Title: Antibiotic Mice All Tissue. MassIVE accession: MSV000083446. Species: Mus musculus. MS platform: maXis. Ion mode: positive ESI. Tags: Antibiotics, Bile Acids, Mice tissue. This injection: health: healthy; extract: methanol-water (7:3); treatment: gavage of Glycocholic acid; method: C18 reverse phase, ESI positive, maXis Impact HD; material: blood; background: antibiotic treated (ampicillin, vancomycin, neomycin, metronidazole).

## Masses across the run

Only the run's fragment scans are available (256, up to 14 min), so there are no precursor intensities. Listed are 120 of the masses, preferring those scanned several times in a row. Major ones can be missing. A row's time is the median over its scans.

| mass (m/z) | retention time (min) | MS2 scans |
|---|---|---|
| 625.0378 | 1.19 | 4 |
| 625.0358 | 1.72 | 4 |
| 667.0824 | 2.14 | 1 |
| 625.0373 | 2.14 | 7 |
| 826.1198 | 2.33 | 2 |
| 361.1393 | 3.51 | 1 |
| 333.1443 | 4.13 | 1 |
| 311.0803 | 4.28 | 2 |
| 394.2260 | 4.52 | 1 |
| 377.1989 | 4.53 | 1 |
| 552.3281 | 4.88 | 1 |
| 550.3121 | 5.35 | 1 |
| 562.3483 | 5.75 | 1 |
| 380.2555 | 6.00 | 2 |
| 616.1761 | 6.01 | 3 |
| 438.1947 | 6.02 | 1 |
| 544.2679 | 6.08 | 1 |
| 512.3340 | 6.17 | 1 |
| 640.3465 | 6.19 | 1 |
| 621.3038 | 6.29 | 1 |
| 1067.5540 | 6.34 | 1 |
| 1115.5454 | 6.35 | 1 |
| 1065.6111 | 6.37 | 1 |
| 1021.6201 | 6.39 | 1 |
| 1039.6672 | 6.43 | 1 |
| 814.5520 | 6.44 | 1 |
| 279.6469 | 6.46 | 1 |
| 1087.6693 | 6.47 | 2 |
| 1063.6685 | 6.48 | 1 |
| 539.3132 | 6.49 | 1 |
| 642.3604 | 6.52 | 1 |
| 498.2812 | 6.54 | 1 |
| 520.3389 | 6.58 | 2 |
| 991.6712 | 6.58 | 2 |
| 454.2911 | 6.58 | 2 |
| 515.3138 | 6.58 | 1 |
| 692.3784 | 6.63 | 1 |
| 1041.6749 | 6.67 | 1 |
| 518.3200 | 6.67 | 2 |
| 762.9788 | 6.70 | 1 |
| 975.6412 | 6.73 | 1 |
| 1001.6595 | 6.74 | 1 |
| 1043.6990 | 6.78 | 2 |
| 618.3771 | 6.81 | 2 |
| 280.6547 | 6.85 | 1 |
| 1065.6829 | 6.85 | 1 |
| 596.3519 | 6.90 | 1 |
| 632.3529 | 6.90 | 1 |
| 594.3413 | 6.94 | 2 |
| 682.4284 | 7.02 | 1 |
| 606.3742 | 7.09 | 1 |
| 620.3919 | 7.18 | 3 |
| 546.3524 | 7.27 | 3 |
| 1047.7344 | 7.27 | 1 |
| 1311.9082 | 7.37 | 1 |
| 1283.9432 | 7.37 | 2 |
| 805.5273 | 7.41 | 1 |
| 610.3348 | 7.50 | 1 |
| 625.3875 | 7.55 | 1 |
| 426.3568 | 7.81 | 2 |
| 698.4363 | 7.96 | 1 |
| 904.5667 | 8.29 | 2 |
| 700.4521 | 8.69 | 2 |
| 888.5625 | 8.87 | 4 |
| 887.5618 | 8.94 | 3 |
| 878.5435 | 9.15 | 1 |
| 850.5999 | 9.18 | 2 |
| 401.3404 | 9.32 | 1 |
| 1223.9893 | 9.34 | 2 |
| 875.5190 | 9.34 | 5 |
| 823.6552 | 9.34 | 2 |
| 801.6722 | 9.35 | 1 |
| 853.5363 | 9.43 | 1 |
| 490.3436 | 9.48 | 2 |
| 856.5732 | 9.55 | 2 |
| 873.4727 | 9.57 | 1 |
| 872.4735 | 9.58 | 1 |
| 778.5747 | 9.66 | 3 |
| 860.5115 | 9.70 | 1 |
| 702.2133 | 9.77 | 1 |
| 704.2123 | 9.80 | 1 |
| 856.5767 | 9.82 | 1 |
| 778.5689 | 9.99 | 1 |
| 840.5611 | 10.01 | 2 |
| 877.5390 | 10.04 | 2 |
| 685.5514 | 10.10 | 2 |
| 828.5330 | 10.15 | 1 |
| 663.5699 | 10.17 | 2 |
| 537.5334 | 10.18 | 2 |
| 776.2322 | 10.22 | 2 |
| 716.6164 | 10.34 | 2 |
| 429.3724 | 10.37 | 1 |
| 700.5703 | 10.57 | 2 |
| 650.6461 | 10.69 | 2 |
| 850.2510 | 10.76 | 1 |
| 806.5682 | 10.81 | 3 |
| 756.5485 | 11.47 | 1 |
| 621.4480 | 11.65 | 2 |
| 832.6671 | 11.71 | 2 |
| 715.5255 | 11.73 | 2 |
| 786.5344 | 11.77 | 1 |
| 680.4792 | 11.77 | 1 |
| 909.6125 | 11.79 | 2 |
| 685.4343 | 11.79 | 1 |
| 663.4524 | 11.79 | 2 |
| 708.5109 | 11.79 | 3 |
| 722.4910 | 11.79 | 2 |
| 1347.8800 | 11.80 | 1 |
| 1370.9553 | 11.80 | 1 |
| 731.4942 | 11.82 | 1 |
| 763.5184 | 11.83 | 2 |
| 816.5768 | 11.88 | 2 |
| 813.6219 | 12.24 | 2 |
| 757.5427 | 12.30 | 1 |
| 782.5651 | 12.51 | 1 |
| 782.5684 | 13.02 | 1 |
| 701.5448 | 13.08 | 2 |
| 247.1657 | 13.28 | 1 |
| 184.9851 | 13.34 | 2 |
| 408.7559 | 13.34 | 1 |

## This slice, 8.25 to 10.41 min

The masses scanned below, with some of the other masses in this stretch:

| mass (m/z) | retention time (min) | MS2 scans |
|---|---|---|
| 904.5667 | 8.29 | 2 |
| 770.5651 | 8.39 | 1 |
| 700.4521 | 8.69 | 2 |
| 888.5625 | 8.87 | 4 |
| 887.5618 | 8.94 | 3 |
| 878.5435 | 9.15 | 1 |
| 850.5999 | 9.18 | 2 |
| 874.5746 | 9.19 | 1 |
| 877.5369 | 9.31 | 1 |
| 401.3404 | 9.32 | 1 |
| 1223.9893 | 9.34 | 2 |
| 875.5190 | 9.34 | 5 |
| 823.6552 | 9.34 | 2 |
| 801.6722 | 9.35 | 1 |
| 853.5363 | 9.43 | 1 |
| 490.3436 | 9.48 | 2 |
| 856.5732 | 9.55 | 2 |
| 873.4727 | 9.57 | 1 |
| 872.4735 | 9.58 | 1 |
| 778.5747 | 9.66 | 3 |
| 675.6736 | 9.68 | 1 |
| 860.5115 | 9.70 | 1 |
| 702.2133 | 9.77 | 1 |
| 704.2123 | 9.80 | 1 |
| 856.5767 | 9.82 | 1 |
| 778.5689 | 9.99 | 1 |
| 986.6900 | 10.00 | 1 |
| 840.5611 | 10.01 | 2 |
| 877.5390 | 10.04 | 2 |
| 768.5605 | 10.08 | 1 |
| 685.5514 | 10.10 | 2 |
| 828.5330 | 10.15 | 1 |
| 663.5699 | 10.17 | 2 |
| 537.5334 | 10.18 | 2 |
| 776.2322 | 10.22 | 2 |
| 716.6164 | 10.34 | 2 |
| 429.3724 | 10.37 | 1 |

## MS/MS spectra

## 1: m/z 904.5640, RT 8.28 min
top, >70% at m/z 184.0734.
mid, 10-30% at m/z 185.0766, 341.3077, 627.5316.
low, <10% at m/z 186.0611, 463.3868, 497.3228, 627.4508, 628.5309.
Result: Tentative composition C50H83NO11P+.
Assigned peaks: 628.5309 C40H70NO4+ | 627.5316 C41H71O4+ | 627.4508 C39H64O4P+ | 341.3077 C24H39N+• | 186.0611 C4H12NO7+
Structure candidates for C50H82NO11P [M+H]+, most likely first: CCC=CCC(O)C=CC=CC=CC(O)CC=CCC=CCCC(=O)OC(COC(=O)CCCCCCCCCCc1oc(CCC)c(C)c1C)COP(=O)([O-])OCC[N+](C)(C)C 0.06 | CCC=CCC(O)C=CC=CCC=CC=CC(O)C=CCCCC(=O)OC(COC(=O)CCCCCCCCc1oc(CCCCC)c(C)c1C)COP(=O)([O-])OCC[N+](C)(C)C 0.06 | other 0.88

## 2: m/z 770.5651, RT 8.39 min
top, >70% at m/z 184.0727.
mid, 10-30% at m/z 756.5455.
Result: Ion formula C43H81NO8P+; adduct and structure open. Class: Glycerophospholipids.

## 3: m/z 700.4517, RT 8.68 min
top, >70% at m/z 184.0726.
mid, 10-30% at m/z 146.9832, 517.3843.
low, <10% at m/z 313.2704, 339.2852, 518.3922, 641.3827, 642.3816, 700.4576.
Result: Tentative composition C35H68NNaO9P+.
Assigned peaks: 700.4576 C35H68NNaO9P+ precursor | 339.2852 C19H40NaO3+ | 146.9832 C4H4O4P+

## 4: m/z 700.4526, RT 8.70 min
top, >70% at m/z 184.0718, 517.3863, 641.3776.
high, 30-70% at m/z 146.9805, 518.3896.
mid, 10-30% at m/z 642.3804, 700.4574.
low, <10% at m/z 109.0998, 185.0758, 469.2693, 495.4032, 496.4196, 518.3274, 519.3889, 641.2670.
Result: Ion formula C35H68NNaO9P+; adduct and structure open. Class: Glycerophospholipids.
Assigned peaks: 700.4574 C35H68NNaO9P+ precursor | 641.3776 C32H59NaO9P+ (C3H9N lost) | 469.2693 C23H43NaO6P+ | 146.9805 C2H5NaO4P+ | 109.0998 C8H13+

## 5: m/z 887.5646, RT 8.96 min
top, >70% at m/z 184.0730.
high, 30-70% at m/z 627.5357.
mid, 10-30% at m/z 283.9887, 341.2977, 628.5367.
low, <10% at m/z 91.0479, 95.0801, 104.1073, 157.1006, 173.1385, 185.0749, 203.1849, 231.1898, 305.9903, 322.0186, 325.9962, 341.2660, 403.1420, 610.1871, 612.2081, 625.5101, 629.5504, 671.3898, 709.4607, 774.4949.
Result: Fragments with one fitting formula: 173.1385 C7H17N4O+, 104.1073 C5H14NO+.

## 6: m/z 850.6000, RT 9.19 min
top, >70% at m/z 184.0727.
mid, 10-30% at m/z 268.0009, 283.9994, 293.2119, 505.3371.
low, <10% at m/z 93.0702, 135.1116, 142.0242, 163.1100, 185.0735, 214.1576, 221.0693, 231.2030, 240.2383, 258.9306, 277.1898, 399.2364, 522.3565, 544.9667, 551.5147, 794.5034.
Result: Fragments with one fitting formula: 135.1116 C5H15N2O2+, 93.0702 C7H9+.

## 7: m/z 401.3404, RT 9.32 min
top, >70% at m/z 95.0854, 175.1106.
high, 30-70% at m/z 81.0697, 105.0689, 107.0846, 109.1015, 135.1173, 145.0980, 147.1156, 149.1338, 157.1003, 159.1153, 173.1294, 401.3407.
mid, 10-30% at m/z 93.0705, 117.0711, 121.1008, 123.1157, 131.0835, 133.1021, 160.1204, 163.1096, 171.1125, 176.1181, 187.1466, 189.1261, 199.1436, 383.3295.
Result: C27H45O2+; most likely C27H44O2 as [M+H]+. No structure assigned. Class: Steroids and steroid derivatives.
Assigned peaks: 401.3407 C27H45O2+ precursor | 383.3295 C27H43O+ (H2O lost) | 189.1261 C13H17O+ | 187.1466 C14H19+ | 176.1181 C12H16O+• | 175.1106 C12H15O+ | 159.1153 C12H15+ | 157.1003 C12H13+ | 147.1156 C11H15+ | 135.1173 C10H15+ | 133.1021 C10H13+ | 123.1157 C9H15+ | 121.1008 C9H13+ | 109.1015 C8H13+ | 107.0846 C8H11+ | 105.0689 C8H9+ | 95.0854 C7H11+ | 93.0705 C7H9+ | 81.0697 C6H9+
Structure candidates for C27H44O2 [M+H]+, most likely first: 7-Oxocholesterol, CC(C)CCCC(C)C1CCC2C3C(=O)C=C4CC(O)CCC4(C)C3CCC12C 0.22 | alfacalcidol, C=C1C(=CC=C2CCCC3(C)C2CCC3C(C)CCCC(C)C)CC(O)CC1O 0.05 | CC(C)CCCC(C)C1CCC2C3C(=O)C=C4CCCC(O)C4(C)C3CCC12C 0.04 | CC(C)CCCC(C)C1CCC2C3C(O)CC4=CCC(=O)CC4(C)C3CCC12C 0.03 | CC(C)CCCC(C)C1CCC2C3CC(=O)C4=CC(O)CCC4(C)C3CCC12C (in silico) 0.03 | other 0.63

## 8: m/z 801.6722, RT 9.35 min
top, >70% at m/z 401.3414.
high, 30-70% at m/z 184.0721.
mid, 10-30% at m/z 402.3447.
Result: Appears at about the same time as scan 7, and the two masses fit one molecule, C27H44O2, as [M+H]+ there and [2M+H]+ here. Without that clue: The ion at 401.3414 would be the monomer if this is a proton-bound dimer.

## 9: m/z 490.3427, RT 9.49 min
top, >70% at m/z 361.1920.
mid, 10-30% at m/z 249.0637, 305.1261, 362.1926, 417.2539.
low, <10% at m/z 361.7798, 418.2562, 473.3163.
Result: Tentative composition C29H49NO3P+. Another ion of the same compound would help confirm this.
Assigned peaks: 473.3163 C29H46O3P+ (NH3 lost) | 417.2539 C25H38O3P+ (C4H11N lost) | 361.1920 C21H30O3P+

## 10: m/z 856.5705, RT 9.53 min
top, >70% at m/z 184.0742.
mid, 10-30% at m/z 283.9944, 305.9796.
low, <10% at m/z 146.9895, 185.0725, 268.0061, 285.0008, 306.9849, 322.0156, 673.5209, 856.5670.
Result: [M+H]+ of C46H82NO11P; a weak lead is CCCCCC=CCC=CCC=CCCCCC(=O)OCC(COP(=O)([O-])OCC[N+](C)(C)C)OC(=O)CCCCCCC1C(O)CC(O)C1C=CC(O)CCCCC or something close to it.
Assigned peaks: 856.5670 C46H83NO11P+ precursor | 283.9944 C10H7NO7P+

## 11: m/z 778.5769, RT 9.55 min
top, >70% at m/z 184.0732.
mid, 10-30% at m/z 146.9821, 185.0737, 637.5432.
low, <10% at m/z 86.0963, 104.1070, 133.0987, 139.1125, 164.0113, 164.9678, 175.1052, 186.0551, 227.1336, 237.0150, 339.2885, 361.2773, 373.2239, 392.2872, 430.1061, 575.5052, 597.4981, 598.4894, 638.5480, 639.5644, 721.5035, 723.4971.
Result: Tentative composition C45H81NO7P+.
Assigned peaks: 339.2885 C21H39O3+ | 237.0150 C7H10O7P+ | 186.0551 C11H8NO2+ | 164.0113 C4H7NO4P+ | 139.1125 C9H15O+ | 104.1070 C5H14NO+ | 86.0963 C5H12N+

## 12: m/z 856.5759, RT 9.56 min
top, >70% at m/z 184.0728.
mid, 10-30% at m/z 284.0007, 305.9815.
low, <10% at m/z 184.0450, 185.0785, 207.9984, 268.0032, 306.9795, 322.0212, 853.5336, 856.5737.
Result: Tentative composition C46H83NO11P+. This scan alone may not settle the call.
Assigned peaks: 856.5737 C46H83NO11P+ precursor | 184.0450 C4H10NO7+

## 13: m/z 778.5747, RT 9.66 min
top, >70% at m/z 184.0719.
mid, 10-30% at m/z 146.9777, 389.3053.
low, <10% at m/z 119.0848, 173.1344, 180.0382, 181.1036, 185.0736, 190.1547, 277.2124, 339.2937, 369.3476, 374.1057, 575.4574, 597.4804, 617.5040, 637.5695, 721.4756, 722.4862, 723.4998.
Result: Tentative composition C45H81NO7P+. Another ion of the same compound would help confirm this.
Assigned peaks: 637.5695 C40H78O3P+ | 617.5040 C39H70O3P+ | 575.4574 C36H64O3P+ | 389.3053 C25H41O3+ | 119.0848 C9H11+

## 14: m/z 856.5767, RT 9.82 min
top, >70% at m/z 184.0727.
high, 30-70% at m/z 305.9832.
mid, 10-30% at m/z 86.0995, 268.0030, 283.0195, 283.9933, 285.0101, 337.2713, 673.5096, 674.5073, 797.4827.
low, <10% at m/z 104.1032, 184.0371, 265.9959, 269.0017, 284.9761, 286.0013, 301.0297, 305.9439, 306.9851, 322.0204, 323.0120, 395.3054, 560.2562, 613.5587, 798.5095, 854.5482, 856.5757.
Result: Tentative composition C48H84NNaO8P+. Another ion of the same compound would help confirm this.
Assigned peaks: 856.5757 C48H84NNaO8P+ precursor | 284.9761 C8H7NaO8P+

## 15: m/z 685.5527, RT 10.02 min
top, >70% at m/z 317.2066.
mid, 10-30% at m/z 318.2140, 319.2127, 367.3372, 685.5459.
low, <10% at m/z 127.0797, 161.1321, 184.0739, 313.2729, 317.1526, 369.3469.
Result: C45H74NaO3+; most likely C45H74O3 as [M+Na]+. No structure assigned. Class: Steroids and steroid derivatives.
Assigned peaks: 685.5459 C45H74NaO3+ precursor | 367.3372 C27H43+ | 317.2066 C18H30NaO3+ | 313.2729 C19H37O3+ | 161.1321 C12H17+

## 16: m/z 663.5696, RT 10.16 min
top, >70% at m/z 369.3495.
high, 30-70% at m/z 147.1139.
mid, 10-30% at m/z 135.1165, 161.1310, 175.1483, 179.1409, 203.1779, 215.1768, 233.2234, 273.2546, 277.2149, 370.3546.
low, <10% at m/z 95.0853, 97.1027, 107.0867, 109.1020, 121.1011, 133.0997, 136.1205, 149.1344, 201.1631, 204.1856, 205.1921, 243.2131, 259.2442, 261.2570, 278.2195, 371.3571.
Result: Comes out with scan 15, and the two masses fit one molecule, C45H74O3, as [M+Na]+ there and [M+H]+ here. The ion is then C45H75O3+.
Assigned peaks: 369.3495 C27H45+ | 277.2149 C18H29O2+ | 261.2570 C19H33+ | 203.1779 C15H23+ | 201.1631 C15H21+ | 175.1483 C13H19+ | 161.1310 C12H17+ | 135.1165 C10H15+ | 133.0997 C10H13+ | 121.1011 C9H13+ | 109.1020 C8H13+ | 95.0853 C7H11+

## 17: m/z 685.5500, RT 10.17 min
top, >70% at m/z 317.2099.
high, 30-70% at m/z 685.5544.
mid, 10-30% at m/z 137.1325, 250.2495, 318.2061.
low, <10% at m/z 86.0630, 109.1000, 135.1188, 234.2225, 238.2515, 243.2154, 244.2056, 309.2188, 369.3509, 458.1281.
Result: C45H74NaO3+; most likely C45H74O3 as [M+Na]+. No structure assigned. This scan alone may not settle the call.
Assigned peaks: 685.5544 C45H74NaO3+ precursor | 137.1325 C10H17+ | 109.1000 C8H13+

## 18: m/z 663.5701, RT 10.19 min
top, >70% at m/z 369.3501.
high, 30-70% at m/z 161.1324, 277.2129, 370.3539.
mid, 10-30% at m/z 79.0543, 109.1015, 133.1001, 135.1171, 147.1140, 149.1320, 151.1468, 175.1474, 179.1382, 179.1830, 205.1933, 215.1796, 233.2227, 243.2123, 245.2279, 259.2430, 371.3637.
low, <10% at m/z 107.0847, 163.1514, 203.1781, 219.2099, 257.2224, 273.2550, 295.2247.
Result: Comes out with scan 15, and the two masses fit one molecule, C45H74O3, as [M+Na]+ there and [M+H]+ here. That would make the ion C45H75O3+.
Assigned peaks: 371.3637 C27H47+ | 369.3501 C27H45+ | 295.2247 C18H31O3+ | 273.2550 C20H33+ | 259.2430 C19H31+ | 219.2099 C16H27+ | 215.1796 C16H23+ | 205.1933 C15H25+ | 203.1781 C15H23+ | 175.1474 C13H19+ | 161.1324 C12H17+ | 151.1468 C11H19+ | 149.1320 C11H17+ | 135.1171 C10H15+ | 133.1001 C10H13+ | 109.1015 C8H13+ | 107.0847 C8H11+ | 79.0543 C6H7+

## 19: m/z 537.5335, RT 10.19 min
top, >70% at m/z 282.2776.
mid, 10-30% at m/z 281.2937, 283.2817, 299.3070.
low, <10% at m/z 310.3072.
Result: [M+H]+ of C34H68N2O2; a weak lead is N-[2-(hexadecanoylamino)ethyl]hexadecanamide, CCCCCCCCCCCCCCCC(=O)NCCNC(=O)CCCCCCCCCCCCCCC or something close to it. Class: Fatty Acyls.
Assigned peaks: 299.3070 C18H39N2O+ | 282.2776 C18H36NO+ | 281.2937 C18H37N2+

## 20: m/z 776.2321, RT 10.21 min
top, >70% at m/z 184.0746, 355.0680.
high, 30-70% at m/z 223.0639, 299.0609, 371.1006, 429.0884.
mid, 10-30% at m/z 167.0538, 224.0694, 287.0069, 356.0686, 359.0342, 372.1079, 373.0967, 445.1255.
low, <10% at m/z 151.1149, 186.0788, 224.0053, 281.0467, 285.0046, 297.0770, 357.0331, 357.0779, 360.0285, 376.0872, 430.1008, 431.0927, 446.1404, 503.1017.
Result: Likely siloxane background ion.

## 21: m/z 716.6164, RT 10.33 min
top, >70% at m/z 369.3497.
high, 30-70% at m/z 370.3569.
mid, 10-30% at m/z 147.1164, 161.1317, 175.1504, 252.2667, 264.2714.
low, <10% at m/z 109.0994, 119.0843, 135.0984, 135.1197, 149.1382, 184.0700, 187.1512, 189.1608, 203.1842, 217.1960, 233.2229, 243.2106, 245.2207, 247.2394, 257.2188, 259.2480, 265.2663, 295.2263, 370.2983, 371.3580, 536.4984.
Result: Tentative composition C45H82NO5+.
Assigned peaks: 536.4984 C34H66NO3+ | 370.3569 C27H46+• | 369.3497 C27H45+ | 295.2263 C18H31O3+ | 252.2667 C17H34N+ | 243.2106 C18H27+ | 217.1960 C16H25+ | 161.1317 C12H17+ | 147.1164 C11H15+ | 119.0843 C9H11+

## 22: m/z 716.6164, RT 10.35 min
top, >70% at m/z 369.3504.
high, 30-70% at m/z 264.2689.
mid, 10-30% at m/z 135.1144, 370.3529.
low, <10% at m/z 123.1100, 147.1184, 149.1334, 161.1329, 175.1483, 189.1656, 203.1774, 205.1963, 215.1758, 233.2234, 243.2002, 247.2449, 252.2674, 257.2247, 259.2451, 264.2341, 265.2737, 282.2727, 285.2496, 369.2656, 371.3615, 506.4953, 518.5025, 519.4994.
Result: Tentative composition C45H82NO5+.
Assigned peaks: 506.4953 C33H64NO2+ | 369.3504 C27H45+ | 264.2689 C18H34N+ | 257.2247 C19H29+ | 252.2674 C17H34N+ | 203.1774 C15H23+ | 175.1483 C13H19+ | 161.1329 C12H17+ | 149.1334 C11H17+

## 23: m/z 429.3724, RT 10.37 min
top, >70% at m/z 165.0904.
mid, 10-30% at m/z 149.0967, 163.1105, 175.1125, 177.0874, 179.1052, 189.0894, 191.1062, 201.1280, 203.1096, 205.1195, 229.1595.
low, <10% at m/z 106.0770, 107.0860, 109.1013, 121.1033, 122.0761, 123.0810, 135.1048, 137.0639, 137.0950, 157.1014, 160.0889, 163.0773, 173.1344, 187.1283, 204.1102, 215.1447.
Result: Ion formula C29H49O2+; adduct and structure open.
Assigned peaks: 229.1595 C16H21O+ | 201.1280 C14H17O+ | 191.1062 C12H15O2+ | 189.0894 C12H13O2+ | 179.1052 C11H15O2+ | 175.1125 C12H15O+ | 165.0904 C10H13O2+ | 163.1105 C11H15O+ | 157.1014 C12H13+ | 149.0967 C10H13O+ | 137.0950 C9H13O+ | 123.0810 C8H11O+ | 109.1013 C8H13+ | 107.0860 C8H11+

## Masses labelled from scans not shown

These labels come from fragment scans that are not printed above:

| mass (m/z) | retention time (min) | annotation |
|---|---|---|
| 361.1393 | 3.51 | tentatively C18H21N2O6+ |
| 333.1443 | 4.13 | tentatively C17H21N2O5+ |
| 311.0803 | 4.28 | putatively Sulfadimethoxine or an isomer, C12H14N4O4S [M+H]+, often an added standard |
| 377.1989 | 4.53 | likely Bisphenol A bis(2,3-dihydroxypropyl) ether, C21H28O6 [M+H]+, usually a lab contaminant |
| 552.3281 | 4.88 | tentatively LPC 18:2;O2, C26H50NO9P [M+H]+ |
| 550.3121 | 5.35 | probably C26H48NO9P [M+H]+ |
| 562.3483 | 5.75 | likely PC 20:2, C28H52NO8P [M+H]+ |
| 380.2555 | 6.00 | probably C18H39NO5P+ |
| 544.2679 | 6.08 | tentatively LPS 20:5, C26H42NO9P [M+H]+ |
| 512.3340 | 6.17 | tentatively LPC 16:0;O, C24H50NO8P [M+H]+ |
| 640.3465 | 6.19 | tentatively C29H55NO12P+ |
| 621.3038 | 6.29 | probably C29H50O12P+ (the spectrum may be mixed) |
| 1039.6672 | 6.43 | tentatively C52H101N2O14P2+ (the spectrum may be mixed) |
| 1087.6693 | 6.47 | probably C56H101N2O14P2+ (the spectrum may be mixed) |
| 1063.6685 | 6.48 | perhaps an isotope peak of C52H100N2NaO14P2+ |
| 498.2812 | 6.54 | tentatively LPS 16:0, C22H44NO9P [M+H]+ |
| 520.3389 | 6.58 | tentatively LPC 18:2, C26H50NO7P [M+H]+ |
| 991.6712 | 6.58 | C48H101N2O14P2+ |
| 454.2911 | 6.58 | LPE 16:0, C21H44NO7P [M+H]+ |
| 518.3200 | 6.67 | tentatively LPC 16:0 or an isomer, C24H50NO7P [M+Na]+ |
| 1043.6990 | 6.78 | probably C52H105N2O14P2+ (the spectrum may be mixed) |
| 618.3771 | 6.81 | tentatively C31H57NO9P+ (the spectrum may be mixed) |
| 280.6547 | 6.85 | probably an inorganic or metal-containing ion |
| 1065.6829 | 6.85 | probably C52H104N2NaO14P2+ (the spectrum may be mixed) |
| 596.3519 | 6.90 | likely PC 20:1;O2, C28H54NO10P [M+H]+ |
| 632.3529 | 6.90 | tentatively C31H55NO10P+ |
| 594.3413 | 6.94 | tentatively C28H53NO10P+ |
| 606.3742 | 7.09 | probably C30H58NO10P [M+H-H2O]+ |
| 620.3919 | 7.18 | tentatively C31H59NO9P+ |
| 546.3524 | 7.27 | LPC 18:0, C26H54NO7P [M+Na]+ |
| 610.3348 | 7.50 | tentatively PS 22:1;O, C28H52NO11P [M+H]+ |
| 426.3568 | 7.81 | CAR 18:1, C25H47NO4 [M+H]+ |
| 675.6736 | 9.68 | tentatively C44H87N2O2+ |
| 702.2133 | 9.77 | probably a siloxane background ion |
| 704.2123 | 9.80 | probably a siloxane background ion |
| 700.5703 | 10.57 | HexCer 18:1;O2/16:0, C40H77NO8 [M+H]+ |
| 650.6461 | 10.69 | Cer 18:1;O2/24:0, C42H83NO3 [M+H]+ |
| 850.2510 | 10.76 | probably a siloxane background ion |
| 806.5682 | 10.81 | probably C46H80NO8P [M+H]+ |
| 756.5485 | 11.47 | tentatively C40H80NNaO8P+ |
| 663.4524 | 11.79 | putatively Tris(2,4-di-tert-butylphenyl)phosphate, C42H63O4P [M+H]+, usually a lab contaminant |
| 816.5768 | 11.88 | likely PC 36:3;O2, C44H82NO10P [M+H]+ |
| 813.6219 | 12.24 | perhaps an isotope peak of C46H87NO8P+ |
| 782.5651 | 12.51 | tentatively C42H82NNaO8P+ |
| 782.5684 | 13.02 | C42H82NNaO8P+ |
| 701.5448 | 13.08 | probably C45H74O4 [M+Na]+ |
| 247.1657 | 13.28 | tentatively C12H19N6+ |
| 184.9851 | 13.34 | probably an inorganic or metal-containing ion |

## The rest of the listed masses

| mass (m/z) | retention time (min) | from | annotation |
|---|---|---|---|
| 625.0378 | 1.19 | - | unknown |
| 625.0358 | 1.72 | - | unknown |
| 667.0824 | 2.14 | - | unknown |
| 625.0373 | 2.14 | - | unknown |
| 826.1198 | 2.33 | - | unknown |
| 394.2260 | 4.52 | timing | probably [M+NH4]+ of the molecule that gives 377.1989 (likely Bisphenol A bis(2,3-dihydroxypropyl) ether), usually a lab contaminant |
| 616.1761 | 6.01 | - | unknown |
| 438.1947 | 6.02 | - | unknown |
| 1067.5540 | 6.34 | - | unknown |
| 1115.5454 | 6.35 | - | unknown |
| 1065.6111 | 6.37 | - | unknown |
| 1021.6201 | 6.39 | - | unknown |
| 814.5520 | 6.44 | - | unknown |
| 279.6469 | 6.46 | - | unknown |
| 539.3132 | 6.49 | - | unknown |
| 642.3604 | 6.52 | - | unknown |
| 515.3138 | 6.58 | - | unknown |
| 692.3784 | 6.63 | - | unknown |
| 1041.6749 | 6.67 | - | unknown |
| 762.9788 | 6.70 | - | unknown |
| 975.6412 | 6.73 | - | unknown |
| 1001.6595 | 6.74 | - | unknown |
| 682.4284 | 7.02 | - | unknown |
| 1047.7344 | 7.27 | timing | probably [2M+H]+ of the molecule that gives 546.3524 (LPC 18:0) |
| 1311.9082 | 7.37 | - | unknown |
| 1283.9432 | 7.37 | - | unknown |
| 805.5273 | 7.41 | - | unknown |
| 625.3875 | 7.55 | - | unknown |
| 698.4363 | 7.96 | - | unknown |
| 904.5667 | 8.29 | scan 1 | tentatively C50H83NO11P+ |
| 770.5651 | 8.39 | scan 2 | C43H81NO8P+ |
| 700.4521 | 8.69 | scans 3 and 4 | tentatively C35H68NNaO9P+ |
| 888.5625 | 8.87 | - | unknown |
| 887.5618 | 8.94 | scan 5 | unknown |
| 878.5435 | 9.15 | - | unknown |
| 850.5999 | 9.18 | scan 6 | unknown |
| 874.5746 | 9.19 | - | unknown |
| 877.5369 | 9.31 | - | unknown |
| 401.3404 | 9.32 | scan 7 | probably C27H44O2 [M+H]+ |
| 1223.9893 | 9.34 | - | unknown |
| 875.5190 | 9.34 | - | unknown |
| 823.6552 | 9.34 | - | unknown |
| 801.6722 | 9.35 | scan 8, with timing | probably [2M+H]+ of the molecule that gives 401.3404 (C27H44O2) |
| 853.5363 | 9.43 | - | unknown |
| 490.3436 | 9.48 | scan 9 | tentatively C29H49NO3P+ |
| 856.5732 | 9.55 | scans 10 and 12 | tentatively CCCCCC=CCC=CCC=CCCCCC(=O)OCC(COP(=O)([O-])OCC[N+](C)(C)C)OC(=O)CCCCCCC1C(O)CC(O)C1C=CC(O)CCCCC or an isomer, C46H82NO11P [M+H]+ |
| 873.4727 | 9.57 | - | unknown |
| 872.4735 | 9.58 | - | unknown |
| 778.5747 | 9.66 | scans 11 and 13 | tentatively C45H81NO7P+ |
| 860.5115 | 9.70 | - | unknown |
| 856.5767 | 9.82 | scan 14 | tentatively C48H84NNaO8P+ |
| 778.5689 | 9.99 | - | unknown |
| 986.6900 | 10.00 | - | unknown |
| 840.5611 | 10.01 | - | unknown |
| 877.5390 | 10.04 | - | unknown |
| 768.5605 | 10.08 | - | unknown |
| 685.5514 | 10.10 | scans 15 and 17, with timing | probably [M+Na]+ of the molecule that gives 663.5699 (C45H74O3) |
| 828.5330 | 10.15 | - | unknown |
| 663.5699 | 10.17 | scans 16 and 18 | probably C45H74O3 [M+H]+ |
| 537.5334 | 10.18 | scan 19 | tentatively N-[2-(hexadecanoylamino)ethyl]hexadecanamide or an isomer, C34H68N2O2 [M+H]+, usually a lab contaminant |
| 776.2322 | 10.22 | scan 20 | probably a siloxane background ion |
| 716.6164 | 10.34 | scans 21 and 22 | tentatively C45H82NO5+ |
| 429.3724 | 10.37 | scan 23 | C29H49O2+ |
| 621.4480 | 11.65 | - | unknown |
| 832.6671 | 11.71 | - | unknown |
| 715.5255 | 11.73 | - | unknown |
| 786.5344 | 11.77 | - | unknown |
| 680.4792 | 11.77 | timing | probably [M+NH4]+ of the molecule that gives 663.4524 (putatively Tris(2,4-di-tert-butylphenyl)phosphate), usually a lab contaminant |
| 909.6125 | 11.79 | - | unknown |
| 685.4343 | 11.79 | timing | probably [M+Na]+ of the molecule that gives 663.4524 (putatively Tris(2,4-di-tert-butylphenyl)phosphate), usually a lab contaminant |
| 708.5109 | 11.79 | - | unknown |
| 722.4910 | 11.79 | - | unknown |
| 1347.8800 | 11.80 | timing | probably [2M+Na]+ of the molecule that gives 663.4524 (putatively Tris(2,4-di-tert-butylphenyl)phosphate), usually a lab contaminant |
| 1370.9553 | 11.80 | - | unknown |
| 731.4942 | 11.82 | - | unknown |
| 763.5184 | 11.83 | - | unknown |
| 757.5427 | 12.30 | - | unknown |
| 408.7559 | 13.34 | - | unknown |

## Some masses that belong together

- At 4.53 min, 2 masses probably come from one molecule, likely Bisphenol A bis(2,3-dihydroxypropyl) ether (C21H28O6), usually a lab contaminant: 377.1989 [M+H]+ and 394.2260 [M+NH4]+.
- At 7.27 min, 2 masses probably come from one molecule, LPC 18:0 (C26H54NO7P): 546.3524 [M+Na]+ and 1047.7344 [2M+H]+.
- At 9.32 min, 2 masses probably come from one molecule, C27H44O2: 401.3404 [M+H]+ and 801.6722 [2M+H]+.
- At 10.17 min, 2 masses probably come from one molecule, C45H74O3: 663.5699 [M+H]+ and 685.5514 [M+Na]+.
- At 11.79 min, 4 masses probably come from one molecule, putatively Tris(2,4-di-tert-butylphenyl)phosphate (C42H63O4P), usually a lab contaminant: 663.4524 [M+H]+, 685.4343 [M+Na]+, 680.4792 [M+NH4]+ and 1347.8800 [2M+Na]+.